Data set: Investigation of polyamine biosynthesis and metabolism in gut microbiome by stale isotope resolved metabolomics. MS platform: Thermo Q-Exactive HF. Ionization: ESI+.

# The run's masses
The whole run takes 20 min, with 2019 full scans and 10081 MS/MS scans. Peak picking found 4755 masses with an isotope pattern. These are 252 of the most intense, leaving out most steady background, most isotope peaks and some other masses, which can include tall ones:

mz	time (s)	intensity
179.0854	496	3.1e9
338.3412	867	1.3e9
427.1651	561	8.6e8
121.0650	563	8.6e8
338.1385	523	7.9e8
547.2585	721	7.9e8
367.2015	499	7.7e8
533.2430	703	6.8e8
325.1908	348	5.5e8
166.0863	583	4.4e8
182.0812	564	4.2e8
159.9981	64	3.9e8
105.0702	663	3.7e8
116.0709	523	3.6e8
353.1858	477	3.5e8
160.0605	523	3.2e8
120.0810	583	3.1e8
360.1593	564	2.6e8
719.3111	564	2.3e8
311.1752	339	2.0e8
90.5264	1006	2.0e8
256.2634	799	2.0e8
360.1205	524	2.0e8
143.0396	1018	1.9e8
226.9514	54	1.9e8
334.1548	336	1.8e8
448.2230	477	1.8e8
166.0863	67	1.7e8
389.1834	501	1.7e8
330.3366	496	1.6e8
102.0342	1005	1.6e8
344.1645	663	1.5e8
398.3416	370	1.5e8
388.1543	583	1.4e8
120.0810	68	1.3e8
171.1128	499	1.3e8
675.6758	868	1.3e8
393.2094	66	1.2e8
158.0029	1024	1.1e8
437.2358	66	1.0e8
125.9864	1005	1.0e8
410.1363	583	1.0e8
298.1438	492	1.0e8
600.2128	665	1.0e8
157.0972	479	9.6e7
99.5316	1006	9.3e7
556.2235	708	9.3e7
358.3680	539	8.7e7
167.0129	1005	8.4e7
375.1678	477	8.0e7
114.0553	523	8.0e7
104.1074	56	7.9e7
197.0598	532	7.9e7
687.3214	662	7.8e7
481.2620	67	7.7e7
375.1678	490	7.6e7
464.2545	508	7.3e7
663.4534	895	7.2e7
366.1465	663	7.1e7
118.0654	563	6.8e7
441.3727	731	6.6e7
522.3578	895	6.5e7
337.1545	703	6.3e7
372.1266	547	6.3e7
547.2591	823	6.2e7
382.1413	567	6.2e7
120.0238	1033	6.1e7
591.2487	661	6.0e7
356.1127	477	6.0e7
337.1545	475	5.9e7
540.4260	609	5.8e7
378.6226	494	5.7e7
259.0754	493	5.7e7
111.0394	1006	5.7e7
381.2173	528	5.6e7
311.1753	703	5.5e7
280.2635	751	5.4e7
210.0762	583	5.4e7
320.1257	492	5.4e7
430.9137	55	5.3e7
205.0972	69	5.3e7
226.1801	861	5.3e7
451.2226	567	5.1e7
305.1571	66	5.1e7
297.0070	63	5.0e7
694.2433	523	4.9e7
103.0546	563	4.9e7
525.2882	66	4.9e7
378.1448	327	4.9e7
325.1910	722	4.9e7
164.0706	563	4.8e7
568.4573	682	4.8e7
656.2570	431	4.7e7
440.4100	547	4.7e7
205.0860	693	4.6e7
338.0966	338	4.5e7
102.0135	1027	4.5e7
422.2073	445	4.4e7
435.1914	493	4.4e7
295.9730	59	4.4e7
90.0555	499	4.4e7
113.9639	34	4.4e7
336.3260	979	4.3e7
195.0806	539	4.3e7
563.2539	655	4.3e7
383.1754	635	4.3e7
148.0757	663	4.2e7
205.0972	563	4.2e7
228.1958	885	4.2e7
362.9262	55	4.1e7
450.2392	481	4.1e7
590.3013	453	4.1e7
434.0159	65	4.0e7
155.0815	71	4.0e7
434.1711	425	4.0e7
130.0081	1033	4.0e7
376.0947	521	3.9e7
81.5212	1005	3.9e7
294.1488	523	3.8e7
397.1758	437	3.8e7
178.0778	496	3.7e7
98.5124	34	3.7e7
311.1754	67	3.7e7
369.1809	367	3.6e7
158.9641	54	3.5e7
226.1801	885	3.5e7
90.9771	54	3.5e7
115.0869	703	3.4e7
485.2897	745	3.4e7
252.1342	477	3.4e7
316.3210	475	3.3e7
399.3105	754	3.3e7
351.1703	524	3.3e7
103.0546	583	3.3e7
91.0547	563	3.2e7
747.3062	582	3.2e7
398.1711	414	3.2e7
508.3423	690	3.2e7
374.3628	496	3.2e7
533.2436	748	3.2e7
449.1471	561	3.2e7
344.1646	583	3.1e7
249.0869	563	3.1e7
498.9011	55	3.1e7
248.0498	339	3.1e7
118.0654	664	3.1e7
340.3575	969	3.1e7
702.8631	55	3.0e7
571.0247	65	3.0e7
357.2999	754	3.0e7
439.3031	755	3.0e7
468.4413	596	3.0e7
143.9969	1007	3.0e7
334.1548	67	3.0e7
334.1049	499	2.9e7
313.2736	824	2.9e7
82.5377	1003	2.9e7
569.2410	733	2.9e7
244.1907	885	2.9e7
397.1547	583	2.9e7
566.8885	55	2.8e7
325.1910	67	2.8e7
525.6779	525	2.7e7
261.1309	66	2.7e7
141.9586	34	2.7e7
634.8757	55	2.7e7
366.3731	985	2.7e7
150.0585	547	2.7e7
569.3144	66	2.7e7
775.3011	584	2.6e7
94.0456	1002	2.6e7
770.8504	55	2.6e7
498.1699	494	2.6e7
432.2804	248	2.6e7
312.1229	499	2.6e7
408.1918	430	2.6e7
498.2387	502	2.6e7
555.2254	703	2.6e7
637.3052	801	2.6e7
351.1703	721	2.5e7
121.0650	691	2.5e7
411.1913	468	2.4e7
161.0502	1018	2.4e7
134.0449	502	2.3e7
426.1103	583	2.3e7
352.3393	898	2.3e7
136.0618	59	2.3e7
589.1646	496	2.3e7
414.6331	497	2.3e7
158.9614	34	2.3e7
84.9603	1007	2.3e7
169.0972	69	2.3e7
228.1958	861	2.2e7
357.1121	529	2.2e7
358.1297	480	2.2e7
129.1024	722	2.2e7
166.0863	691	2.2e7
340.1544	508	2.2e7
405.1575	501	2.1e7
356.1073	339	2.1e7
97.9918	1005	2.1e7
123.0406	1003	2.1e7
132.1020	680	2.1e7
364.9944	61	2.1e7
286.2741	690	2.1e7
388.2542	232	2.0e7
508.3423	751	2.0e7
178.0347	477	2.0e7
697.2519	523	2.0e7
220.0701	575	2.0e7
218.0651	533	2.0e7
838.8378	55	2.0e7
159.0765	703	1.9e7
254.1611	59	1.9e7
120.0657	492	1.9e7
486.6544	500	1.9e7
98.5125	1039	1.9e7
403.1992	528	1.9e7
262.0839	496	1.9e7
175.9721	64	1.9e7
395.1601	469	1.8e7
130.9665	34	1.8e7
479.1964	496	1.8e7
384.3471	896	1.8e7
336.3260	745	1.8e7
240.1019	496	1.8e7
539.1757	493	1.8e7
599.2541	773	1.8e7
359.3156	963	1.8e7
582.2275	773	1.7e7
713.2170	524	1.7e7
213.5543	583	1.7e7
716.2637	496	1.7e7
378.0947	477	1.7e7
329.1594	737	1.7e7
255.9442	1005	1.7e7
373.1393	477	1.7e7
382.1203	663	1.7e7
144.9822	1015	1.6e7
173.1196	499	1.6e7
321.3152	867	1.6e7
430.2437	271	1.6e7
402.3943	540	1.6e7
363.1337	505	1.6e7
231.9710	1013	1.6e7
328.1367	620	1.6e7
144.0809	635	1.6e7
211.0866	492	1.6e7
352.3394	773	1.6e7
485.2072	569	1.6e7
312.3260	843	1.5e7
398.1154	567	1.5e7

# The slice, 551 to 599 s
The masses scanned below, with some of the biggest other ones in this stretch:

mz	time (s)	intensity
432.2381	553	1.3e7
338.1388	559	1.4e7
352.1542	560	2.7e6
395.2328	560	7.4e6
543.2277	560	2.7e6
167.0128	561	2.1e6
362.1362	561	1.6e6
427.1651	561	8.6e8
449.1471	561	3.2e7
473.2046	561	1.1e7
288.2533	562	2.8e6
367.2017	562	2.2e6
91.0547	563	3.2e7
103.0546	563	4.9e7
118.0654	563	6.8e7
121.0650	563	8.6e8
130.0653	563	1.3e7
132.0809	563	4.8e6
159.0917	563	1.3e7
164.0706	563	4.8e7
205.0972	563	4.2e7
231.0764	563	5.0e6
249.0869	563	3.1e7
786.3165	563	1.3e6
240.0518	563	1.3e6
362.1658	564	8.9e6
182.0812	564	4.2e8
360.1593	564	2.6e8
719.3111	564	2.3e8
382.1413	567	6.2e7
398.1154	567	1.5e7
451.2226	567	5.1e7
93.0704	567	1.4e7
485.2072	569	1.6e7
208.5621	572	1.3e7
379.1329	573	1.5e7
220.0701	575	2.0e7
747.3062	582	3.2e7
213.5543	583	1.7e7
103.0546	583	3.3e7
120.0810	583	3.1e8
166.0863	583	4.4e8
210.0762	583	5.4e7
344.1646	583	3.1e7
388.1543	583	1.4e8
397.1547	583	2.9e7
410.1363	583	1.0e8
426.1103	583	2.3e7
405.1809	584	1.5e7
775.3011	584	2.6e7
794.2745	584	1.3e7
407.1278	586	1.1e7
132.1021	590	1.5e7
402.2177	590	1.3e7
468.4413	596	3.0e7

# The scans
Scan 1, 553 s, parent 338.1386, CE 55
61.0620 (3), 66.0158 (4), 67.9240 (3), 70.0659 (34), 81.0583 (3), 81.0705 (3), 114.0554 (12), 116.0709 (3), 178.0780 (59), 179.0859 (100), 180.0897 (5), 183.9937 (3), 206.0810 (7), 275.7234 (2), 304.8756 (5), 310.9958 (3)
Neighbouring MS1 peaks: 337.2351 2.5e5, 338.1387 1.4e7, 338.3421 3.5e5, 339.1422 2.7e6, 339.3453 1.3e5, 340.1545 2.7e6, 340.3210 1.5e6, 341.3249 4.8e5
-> Ion formula C20H20NO4+; adduct and structure open. Class: Fluorenes.
Peak formulas, by exact mass:
- 206.0810 = C11H12NO3+ (loss of C9H8O)
- 179.0859 = C14H11+ (loss of C6H9NO4)
- 178.0780 = C14H10+•
- 114.0554 = C5H8NO2+
- 70.0659 = C4H8N+

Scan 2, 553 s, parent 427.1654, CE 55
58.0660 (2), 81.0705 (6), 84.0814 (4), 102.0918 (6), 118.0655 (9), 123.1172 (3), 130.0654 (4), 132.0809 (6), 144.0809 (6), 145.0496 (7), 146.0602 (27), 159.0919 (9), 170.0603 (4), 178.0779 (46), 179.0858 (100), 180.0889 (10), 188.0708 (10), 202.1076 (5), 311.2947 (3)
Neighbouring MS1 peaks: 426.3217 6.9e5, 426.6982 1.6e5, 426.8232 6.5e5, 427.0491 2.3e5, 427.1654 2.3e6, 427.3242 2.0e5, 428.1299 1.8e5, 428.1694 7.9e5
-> Level 3: C26H22N2O4 | [M+H]+ | c1ccc2c(c1)C(COC(=O)NC(Cc1c[nH]c3ccccc13)C(=O)O)c1ccccc1-2 or isomer.
Peak formulas, by exact mass:
- 188.0708 = C11H10NO2+
- 179.0858 = C14H11+
- 178.0779 = C14H10+•
- 170.0603 = C11H8NO+
- 159.0919 = C10H11N2+
- 146.0602 = C9H8NO+
- 144.0809 = C10H10N+
- 132.0809 = C9H10N+
- 130.0654 = C9H8N+
- 118.0655 = C8H8N+

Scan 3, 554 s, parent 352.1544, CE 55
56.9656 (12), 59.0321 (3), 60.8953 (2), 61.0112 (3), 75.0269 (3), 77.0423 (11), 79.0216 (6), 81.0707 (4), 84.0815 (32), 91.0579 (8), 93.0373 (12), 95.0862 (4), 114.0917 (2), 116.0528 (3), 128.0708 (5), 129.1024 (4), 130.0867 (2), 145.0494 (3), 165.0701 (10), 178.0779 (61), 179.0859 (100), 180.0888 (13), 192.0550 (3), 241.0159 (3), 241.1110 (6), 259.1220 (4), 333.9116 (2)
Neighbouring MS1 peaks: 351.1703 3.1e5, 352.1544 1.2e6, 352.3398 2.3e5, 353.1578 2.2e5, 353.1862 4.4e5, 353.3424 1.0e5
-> Ion formula C21H22NO4+; adduct and structure open. Class: Fluorenes.
Peak formulas, by exact mass:
- 179.0859 = C14H11+ (loss of C7H11NO4)
- 178.0779 = C14H10+•
- 165.0701 = C13H9+ (loss of C8H13NO4)
- 128.0708 = C6H10NO2+
- 84.0815 = C5H10N+

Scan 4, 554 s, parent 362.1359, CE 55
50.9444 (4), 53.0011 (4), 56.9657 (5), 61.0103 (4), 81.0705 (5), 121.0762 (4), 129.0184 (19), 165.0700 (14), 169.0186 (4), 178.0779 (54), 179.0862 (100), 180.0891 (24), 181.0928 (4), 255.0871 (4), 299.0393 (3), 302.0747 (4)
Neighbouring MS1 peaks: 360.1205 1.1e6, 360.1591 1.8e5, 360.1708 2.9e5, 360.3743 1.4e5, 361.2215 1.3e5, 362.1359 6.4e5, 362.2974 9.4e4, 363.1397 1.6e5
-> Ion formula C20H21NNaO4+; adduct and structure open. Another ion of the same compound would help confirm this.
Peak formulas, by exact mass:
- 179.0862 = C14H11+ (loss of C6H10NNaO4)
- 178.0779 = C14H10+•
- 165.0700 = C13H9+ (loss of C7H12NNaO4)
- 129.0184 = C5H5O4+
- 81.0705 = C6H9+

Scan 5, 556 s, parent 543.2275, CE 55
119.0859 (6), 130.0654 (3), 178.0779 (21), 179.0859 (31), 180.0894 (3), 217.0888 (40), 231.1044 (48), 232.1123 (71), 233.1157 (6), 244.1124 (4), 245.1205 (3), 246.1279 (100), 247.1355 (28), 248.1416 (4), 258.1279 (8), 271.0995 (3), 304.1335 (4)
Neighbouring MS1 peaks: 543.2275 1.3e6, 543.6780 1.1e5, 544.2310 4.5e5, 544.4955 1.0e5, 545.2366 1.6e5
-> C28H28FN8O3+ fits the precursor's mass; [M+H]+ of C28H27FN8O3. Structure not assigned.
Peak formulas, by exact mass:
- 258.1279 = C19H16N+
- 247.1355 = C13H16FN4+
- 246.1279 = C18H16N+
- 232.1123 = C17H14N+
- 231.1044 = C12H12FN4+
- 217.0888 = C11H10FN4+
- 179.0859 = C14H11+
- 178.0779 = C9H9FN3+
- 119.0859 = C9H11+

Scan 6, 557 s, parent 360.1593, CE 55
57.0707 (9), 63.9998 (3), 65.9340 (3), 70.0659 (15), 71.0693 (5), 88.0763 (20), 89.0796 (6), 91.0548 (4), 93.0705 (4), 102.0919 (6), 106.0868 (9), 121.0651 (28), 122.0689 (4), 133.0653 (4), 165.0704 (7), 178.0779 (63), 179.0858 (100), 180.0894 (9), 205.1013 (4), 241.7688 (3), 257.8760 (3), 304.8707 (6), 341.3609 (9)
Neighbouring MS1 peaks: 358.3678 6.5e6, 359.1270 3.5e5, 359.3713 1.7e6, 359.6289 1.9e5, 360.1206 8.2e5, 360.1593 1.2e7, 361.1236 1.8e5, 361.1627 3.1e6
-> Ion C23H22NO3+, likely [M+H]+ of C23H21NO3; structure open. Class: Fluorenes.
Ranked candidates for C23H21NO3 [M+H]+:
- 9H-fluoren-9-ylmethyl N-[2-(4-hydroxyphenyl)ethyl]carbamate, O=C(NCCc1ccc(O)cc1)OCC1c2ccccc2-c2ccccc21 (in silico): 0.09
- O=C(NC(CO)c1ccccc1)OCC1c2ccccc2-c2ccccc21: 0.05
- CC(NC(=O)OCC1c2ccccc2-c2ccccc21)c1ccc(O)cc1: 0.04
- not listed: 0.82
Peak formulas, by exact mass:
- 179.0858 = C14H11+ (loss of C9H11NO3)
- 178.0779 = C14H10+•
- 165.0704 = C13H9+ (loss of C10H13NO3)
- 121.0651 = C8H9O+
- 106.0868 = C4H12NO2+
- 102.0919 = C5H12NO+
- 93.0705 = C7H9+
- 88.0763 = C4H10NO+
- 70.0659 = C4H8N+
- 57.0707 = C4H9+

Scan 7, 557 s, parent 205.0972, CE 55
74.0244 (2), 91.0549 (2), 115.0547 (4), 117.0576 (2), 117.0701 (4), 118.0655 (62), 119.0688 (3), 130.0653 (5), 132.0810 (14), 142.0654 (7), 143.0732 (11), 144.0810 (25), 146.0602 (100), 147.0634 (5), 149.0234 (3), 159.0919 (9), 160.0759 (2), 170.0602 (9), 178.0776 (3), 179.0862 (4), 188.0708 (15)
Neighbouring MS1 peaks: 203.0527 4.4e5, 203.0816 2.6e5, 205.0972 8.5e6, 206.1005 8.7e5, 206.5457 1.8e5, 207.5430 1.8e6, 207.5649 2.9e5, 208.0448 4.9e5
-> Tryptophan, C11H12N2O2, [M+H]+, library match (level 2). SMILES c12ccccc1c(CC(N)C(=O)O)c[nH]2. Compound class: Indoles and derivatives.
Peak formulas, by exact mass:
- 188.0708 = C11H10NO2+ (loss of NH3)
- 170.0602 = C11H8NO+ (loss of H2O + NH3)
- 160.0759 = C10H10NO+ (loss of CH3NO)
- 159.0919 = C10H11N2+ tryptophan immonium
- 146.0602 = C9H8NO+ (loss of C2H5NO)
- 144.0810 = C10H10N+ (loss of CH3NO2)
- 143.0732 = C10H9N+•
- 142.0654 = C10H8N+ (loss of CH5NO2)
- 132.0810 = C9H10N+ (loss of C2H3NO2)
- 130.0653 = C9H8N+ indolylmethyl (quinolinium)
- 118.0655 = C8H8N+ (loss of C3H5NO2)
- 117.0701 = C9H9+ (loss of C2H4N2O2)
- 115.0547 = C9H7+ (loss of C2H6N2O2)
- 91.0549 = C7H7+ (loss of C4H6N2O2)
- 74.0244 = C2H4NO2+ (loss of C9H9N)

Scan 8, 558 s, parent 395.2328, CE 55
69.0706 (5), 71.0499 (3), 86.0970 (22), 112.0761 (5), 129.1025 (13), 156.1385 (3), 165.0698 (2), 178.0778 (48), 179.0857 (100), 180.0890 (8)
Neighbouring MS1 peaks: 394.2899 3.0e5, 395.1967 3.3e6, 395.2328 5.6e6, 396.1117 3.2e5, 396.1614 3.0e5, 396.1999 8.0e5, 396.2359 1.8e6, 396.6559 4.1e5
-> Ion formula C24H31N2O3+; adduct and structure open. Class: Fluorenes.
Peak formulas, by exact mass:
- 179.0857 = C14H11+
- 178.0778 = C14H10+•
- 129.1025 = C6H13N2O+
- 112.0761 = C6H10NO+
- 86.0970 = C5H12N+
- 69.0706 = C5H9+

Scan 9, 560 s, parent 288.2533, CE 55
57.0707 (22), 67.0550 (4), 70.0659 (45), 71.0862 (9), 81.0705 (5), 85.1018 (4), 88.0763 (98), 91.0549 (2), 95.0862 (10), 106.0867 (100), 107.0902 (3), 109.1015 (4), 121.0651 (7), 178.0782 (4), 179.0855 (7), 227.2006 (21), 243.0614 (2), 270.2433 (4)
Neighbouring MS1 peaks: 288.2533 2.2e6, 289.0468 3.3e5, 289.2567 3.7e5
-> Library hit: Lauryl diethanolamide; C16H33NO3; [M+H]+; C(O)CN(CCO)C(=O)CCCCCCCCCCC. Chain isomers are possible. Class: Fatty Acyls.
Peak formulas, by exact mass:
- 270.2433 = C16H32NO2+ (loss of H2O)
- 227.2006 = C14H27O2+ (loss of C2H7NO)
- 109.1015 = C8H13+
- 106.0867 = C4H12NO2+ (loss of C12H22O)
- 95.0862 = C7H11+
- 88.0763 = C4H10NO+
- 81.0705 = C6H9+
- 71.0862 = C5H11+
- 70.0659 = C4H8N+
- 67.0550 = C5H7+
- 57.0707 = C4H9+

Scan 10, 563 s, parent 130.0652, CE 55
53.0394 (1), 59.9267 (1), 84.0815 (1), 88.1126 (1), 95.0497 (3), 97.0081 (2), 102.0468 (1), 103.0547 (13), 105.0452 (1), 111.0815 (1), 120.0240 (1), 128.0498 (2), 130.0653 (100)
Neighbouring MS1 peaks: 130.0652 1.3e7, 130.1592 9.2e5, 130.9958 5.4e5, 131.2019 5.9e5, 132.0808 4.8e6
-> Ion formula C9H8N+; adduct and structure open.
Peak formulas, by exact mass:
- 130.0653 = precursor
- 103.0547 = C8H7+ (loss of HCN)
- 53.0394 = C4H5+ (loss of C5H3N)

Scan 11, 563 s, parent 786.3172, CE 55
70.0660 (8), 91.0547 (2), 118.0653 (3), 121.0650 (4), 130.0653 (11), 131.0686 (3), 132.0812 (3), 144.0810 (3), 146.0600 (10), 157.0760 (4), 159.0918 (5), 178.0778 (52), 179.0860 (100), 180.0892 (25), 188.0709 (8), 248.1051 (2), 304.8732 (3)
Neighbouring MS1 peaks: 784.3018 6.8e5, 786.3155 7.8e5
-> Fragments with one fitting formula: 159.0918 C10H11N2+, 130.0653 C9H8N+. Formula: undetermined. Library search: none.

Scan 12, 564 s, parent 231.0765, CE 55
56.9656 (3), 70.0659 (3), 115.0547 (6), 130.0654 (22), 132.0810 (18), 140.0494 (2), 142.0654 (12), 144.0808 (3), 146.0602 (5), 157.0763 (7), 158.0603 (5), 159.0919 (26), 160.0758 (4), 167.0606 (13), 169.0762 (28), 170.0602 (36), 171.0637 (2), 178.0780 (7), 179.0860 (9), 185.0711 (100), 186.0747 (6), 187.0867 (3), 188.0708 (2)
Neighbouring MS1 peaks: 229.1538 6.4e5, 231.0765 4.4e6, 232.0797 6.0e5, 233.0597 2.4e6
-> Ion C12H11N2O3+, likely [M+H]+ of C12H10N2O3; structure open.
Peak formulas, by exact mass:
- 185.0711 = C11H9N2O+ (loss of CH2O2)
- 170.0602 = C11H8NO+ (loss of CH3NO2)
- 169.0762 = C11H9N2+ (loss of CH2O3)
- 167.0606 = C11H7N2+ (loss of CH2O2 + H2O)
- 159.0919 = C10H11N2+ (loss of C2O3)
- 158.0603 = C10H8NO+ (loss of C2H3NO2)
- 157.0763 = C10H9N2+ (loss of C2H2O3)
- 146.0602 = C9H8NO+ (loss of C3H3NO2)
- 142.0654 = C10H8N+ (loss of C2H3NO3)
- 132.0810 = C9H10N+ (loss of C3HNO3)
- 130.0654 = C9H8N+ (loss of C3H3NO3)
- 115.0547 = C9H7+ (loss of C3H4N2O3)

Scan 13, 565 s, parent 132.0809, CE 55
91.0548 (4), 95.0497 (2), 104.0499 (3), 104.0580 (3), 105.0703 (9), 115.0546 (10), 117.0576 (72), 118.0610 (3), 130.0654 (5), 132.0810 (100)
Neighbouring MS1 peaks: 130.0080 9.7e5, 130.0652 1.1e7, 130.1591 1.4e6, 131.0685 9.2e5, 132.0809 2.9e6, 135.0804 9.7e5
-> Elutes with scan 7, which has this ion among its fragments, so it may be a piece broken off in the ion source. From this scan alone: Ion formula C9H10N+; adduct and structure open. Possibly formed in the source.
Peak formulas, by exact mass:
- 132.0810 = precursor
- 117.0576 = C8H7N+•
- 115.0546 = C9H7+ (loss of NH3)
- 105.0703 = C8H9+ (loss of HCN)
- 104.0499 = C7H6N+ (loss of C2H4)
- 91.0548 = C7H7+ (loss of C2H3N)

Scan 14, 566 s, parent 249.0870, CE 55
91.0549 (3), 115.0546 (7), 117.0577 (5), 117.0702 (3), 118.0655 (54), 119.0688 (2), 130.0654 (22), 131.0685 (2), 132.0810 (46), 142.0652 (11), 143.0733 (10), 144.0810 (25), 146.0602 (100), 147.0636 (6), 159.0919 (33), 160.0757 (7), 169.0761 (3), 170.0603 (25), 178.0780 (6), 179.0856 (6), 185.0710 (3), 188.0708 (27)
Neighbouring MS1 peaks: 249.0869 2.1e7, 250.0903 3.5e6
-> Tentatively 2-(carboxyamino)-3-(1H-indol-3-yl)propanoic acid, O=C(O)NC(Cc1c[nH]c2ccccc12)C(=O)O (C12H12N2O4, [M+H]+). Class: Carboxylic acids and derivatives.
Ranked candidates for C12H12N2O4 [M+H]+:
- 2-(carboxyamino)-3-(1H-indol-3-yl)propanoic acid, O=C(O)NC(Cc1c[nH]c2ccccc12)C(=O)O: 0.64
- 3-(2-amino-2-carboxyethyl)indole-1-carboxylic acid, NC(Cc1cn(C(=O)O)c2ccccc12)C(=O)O: 0.03
- not listed: 0.33
Peak formulas, by exact mass:
- 188.0708 = C11H10NO2+ (loss of CH3NO2)
- 170.0603 = C11H8NO+ (loss of CH5NO3)
- 160.0757 = C10H10NO+ (loss of C2H3NO3)
- 159.0919 = C10H11N2+ (loss of C2H2O4)
- 146.0602 = C9H8NO+ (loss of C3H5NO3)
- 144.0810 = C10H10N+ (loss of C2H3NO4)
- 142.0652 = C10H8N+ (loss of C2H5NO4)
- 132.0810 = C9H10N+ (loss of C3H3NO4)
- 130.0654 = C9H8N+ (loss of C3H5NO4)
- 118.0655 = C8H8N+ (loss of C4H5NO4)
- 115.0546 = C9H7+ (loss of C3H6N2O4)

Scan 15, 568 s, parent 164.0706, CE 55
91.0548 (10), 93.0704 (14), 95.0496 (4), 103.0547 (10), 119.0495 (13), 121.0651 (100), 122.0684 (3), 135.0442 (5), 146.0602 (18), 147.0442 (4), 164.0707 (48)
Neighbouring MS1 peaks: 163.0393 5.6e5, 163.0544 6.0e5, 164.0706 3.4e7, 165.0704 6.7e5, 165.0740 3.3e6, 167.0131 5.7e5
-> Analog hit: noroxyhydrastinine | O=C1NCCc2cc3c(cc21)OCO3 | [M+H]+ | delta -27.9949 | -CO. (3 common, 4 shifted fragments) Formula C9H9NO2, [M+H]+. The formula is firmer than the structure.
Peak formulas, by exact mass:
- 164.0707 = precursor
- 147.0442 = C9H7O2+ (loss of NH3)
- 146.0602 = C9H8NO+ (loss of H2O)
- 135.0442 = C8H7O2+ (loss of CH3N)
- 121.0651 = C8H9O+ (loss of HNCO)
- 119.0495 = C8H7O+ (loss of CH3NO)
- 91.0548 = C7H7+ (loss of C2H3NO2)

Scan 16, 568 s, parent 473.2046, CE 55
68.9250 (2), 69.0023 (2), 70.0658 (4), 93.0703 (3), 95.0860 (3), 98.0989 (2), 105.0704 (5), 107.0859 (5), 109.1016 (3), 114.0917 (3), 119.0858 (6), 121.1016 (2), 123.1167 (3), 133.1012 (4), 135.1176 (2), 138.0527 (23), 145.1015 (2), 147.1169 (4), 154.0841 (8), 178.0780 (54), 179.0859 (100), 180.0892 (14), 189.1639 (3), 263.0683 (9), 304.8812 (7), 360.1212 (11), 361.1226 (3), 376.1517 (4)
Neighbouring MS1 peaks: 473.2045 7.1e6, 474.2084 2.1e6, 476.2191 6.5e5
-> Ion C26H30N2NaO5+, likely [M+Na]+ of C26H30N2O5; structure open.
Ranked candidates for C26H30N2O5 [M+Na]+:
- CCC(C)C(NC(=O)OCC1c2ccccc2-c2ccccc21)C(=O)N1CCCC1C(=O)O: 0.06
- CC(C)CC(NC(=O)C1CCCN1C(=O)OCC1c2ccccc2-c2ccccc21)C(=O)O: 0.06
- CC(C)CC(NC(=O)OCC1c2ccccc2-c2ccccc21)C(=O)N1CCCC1C(=O)O: 0.05
- CC(C)(C)N(CC(=O)O)C(=O)C1(NC(=O)OCC2c3ccccc3-c3ccccc32)CCC1: 0.04
- not listed: 0.79
Peak formulas, by exact mass:
- 360.1212 = C20H19NNaO4+ (loss of C6H11NO)
- 263.0683 = C15H12NaO3+
- 179.0859 = C14H11+
- 178.0780 = C14H10+•
- 154.0841 = C6H13NNaO2+
- 138.0527 = C5H9NNaO2+
- 133.1012 = C10H13+
- 119.0858 = C9H11+
- 107.0859 = C8H11+
- 105.0704 = C8H9+
- 70.0658 = C4H8N+

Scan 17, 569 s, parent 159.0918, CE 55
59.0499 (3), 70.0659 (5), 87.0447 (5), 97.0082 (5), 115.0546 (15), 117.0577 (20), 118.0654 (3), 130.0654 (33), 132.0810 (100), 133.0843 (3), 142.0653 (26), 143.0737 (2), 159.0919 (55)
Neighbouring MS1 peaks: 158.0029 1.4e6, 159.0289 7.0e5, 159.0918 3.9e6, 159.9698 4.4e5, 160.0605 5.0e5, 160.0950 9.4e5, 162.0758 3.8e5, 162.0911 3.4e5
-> Appears at about the same time as scan 14, whose fragments include this mass, so it may be a piece formed before the scan. From this scan alone: Ion C10H11N2+, likely [M+H]+ of C10H10N2; structure open. Class: Indoles and derivatives.
Ranked candidates for C10H10N2 [M+H]+:
- 1,2,3,4-tetrahydropyrrolo[2,3-b]indole, c1ccc2c3c([nH]c2c1)NCC3: 0.39
- 3-(aziridin-2-yl)-1H-indole, c1ccc2c(C3CN3)c[nH]c2c1: 0.10
- 2-(1H-indol-3-yl)ethanimine, N=CCc1c[nH]c2ccccc12: 0.06
- not listed: 0.45
Peak formulas, by exact mass:
- 159.0919 = precursor
- 142.0653 = C10H8N+ (loss of NH3)
- 132.0810 = C9H10N+ (loss of HCN)
- 130.0654 = C9H8N+ (loss of CH3N)
- 117.0577 = C8H7N+•
- 115.0546 = C9H7+ (loss of CH4N2)
- 70.0659 = C4H8N+ (loss of C6H3N)

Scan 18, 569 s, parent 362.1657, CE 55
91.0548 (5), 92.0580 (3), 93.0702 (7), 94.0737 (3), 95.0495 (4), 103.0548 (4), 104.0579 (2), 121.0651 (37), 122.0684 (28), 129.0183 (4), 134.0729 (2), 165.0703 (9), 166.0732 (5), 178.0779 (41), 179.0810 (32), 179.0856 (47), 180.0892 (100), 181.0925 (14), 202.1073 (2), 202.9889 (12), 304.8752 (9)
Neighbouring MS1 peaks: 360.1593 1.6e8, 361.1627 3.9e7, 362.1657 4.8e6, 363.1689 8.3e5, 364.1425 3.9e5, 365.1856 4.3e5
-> Ion formula probably C23H22NO3+. The selected precursor is its M+2 isotope peak.

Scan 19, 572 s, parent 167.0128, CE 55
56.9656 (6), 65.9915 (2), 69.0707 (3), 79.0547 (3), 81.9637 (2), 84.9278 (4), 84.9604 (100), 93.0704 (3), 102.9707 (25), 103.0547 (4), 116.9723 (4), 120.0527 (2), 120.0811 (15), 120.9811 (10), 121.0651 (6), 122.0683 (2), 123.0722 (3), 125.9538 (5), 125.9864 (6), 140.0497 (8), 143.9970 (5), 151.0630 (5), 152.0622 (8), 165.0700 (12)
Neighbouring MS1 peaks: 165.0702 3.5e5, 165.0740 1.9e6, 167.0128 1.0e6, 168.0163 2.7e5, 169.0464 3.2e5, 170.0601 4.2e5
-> Formula: undetermined. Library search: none.

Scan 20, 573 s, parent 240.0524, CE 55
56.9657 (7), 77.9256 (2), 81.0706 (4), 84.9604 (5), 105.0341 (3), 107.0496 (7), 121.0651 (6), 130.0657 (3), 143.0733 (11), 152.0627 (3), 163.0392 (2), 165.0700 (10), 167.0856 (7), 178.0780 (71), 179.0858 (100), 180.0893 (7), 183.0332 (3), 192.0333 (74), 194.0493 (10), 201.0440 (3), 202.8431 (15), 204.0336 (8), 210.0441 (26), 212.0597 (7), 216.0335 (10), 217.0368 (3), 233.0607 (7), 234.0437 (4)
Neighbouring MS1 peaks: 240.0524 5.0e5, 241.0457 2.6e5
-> Fragments with one fitting formula: 121.0651 C8H9O+, 107.0496 C7H7O+. Formula: undetermined. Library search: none.

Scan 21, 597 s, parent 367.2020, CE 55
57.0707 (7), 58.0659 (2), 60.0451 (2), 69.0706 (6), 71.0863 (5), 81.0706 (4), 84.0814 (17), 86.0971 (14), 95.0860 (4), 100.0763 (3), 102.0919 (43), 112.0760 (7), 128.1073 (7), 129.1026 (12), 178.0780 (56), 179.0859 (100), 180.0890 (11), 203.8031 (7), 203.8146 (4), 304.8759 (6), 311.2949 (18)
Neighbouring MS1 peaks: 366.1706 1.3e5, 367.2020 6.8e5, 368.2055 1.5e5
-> Ion C22H27N2O3+, likely [M+H]+ of C22H26N2O3; structure open.
Ranked candidates for C22H26N2O3 [M+H]+:
- CC(=O)NCCCCCNC(=O)OCC1c2ccccc2-c2ccccc21 (in silico): 0.12
- not listed: 0.88
Peak formulas, by exact mass:
- 179.0859 = C14H11+ (loss of C8H16N2O3)
- 178.0780 = C14H10+•
- 129.1026 = C6H13N2O+
- 128.1073 = C7H14NO+
- 112.0760 = C6H10NO+
- 102.0919 = C5H12NO+
- 86.0971 = C5H12N+
- 84.0814 = C5H10N+
- 81.0706 = C6H9+
- 71.0863 = C5H11+
- 69.0706 = C5H9+
- 57.0707 = C4H9+

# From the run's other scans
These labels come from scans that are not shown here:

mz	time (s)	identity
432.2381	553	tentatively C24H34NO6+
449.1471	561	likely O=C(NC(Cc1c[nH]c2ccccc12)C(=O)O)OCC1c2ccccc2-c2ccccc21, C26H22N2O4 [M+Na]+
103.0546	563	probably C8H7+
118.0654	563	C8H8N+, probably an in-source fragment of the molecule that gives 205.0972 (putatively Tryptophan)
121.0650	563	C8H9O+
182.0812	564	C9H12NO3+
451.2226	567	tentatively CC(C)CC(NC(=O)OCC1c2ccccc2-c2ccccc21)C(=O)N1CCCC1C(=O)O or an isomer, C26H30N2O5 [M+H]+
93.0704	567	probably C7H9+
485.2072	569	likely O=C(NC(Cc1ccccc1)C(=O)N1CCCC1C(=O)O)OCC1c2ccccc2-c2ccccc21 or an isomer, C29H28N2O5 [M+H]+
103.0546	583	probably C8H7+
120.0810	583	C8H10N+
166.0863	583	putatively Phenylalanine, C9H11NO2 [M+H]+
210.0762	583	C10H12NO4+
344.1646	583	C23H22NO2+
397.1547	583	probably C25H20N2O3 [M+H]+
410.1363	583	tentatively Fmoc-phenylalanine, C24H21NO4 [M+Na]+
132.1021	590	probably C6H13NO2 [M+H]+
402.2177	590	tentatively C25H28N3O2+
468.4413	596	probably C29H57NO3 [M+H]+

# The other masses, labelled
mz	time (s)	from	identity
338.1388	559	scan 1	C20H20NO4+
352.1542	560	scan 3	C21H22NO4+
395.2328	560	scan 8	C24H31N2O3+
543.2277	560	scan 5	probably C28H27FN8O3 [M+H]+
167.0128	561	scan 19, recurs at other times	no label (perhaps background, or a peak's tail)
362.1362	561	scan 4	probably C20H21NNaO4+
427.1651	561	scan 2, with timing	probably [M+H]+ of the molecule that gives 449.1471 (C26H22N2O4)
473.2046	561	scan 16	probably C26H30N2O5 [M+Na]+
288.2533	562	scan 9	putatively Lauryl diethanolamide or an isomer, C16H33NO3 [M+H]+, usually a lab contaminant
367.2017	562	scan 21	probably C22H26N2O3 [M+H]+
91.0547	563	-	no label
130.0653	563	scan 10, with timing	C9H8N+, probably an in-source fragment of the molecule that gives 249.0869 (C12H12N2O4)
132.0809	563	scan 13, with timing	C9H10N+, probably an in-source fragment of the molecule that gives 205.0972 (putatively Tryptophan)
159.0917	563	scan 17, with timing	C10H11N2+, probably an in-source fragment of the molecule that gives 249.0869 (C12H12N2O4)
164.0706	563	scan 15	probably C9H9NO2 [M+H]+
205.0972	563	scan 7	putatively Tryptophan, C11H12N2O2 [M+H]+
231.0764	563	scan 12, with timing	probably [M+H-H2O]+ of the molecule that gives 249.0869 (C12H12N2O4)
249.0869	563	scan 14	tentatively 2-(carboxyamino)-3-(1H-indol-3-yl)propanoic acid, C12H12N2O4 [M+H]+
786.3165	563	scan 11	no label
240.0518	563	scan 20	no label
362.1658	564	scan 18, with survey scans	probably an isotope peak of 360.1593
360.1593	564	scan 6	probably C23H21NO3 [M+H]+
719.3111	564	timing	probably [2M+H]+ of the molecule that gives 360.1593 (C23H21NO3)
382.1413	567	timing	probably [M+Na]+ of the molecule that gives 360.1593 (C23H21NO3)
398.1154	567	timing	probably [M+K]+ of the molecule that gives 360.1593 (C23H21NO3)
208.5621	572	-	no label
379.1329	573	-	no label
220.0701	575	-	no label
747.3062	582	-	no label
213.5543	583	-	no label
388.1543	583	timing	probably [M+H]+ of the molecule that gives 410.1363 (tentatively Fmoc-phenylalanine)
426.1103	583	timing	probably [M+K]+ of the molecule that gives 410.1363 (tentatively Fmoc-phenylalanine)
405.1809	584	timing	probably [M+NH4]+ of the molecule that gives 410.1363 (tentatively Fmoc-phenylalanine)
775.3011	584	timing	probably [2M+H]+ of the molecule that gives 410.1363 (tentatively Fmoc-phenylalanine)
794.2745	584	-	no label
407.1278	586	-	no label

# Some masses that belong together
- At 561 s, 2 masses probably come from one molecule, likely O=C(NC(Cc1c[nH]c2ccccc12)C(=O)O)OCC1c2ccccc2-c2ccccc21 (C26H22N2O4): 449.1471 [M+Na]+ and 427.1651 [M+H]+.
- At 563 s, 3 masses probably come from one molecule, putatively Tryptophan (C11H12N2O2): 205.0972 [M+H]+, 118.0654 fragment and 132.0809 fragment.
- At 563 s, 4 masses probably come from one molecule, tentatively 2-(carboxyamino)-3-(1H-indol-3-yl)propanoic acid (C12H12N2O4): 249.0869 [M+H]+, 231.0764 [M+H-H2O]+, 130.0653 fragment and 159.0917 fragment.
- At 564 s, 4 masses probably come from one molecule, C23H21NO3: 360.1593 [M+H]+, 382.1413 [M+Na]+, 398.1154 [M+K]+ and 719.3111 [2M+H]+.
- At 583 s, 5 masses probably come from one molecule, tentatively Fmoc-phenylalanine (C24H21NO4): 410.1363 [M+Na]+, 388.1543 [M+H]+, 405.1809 [M+NH4]+, 426.1103 [M+K]+ and 775.3011 [2M+H]+.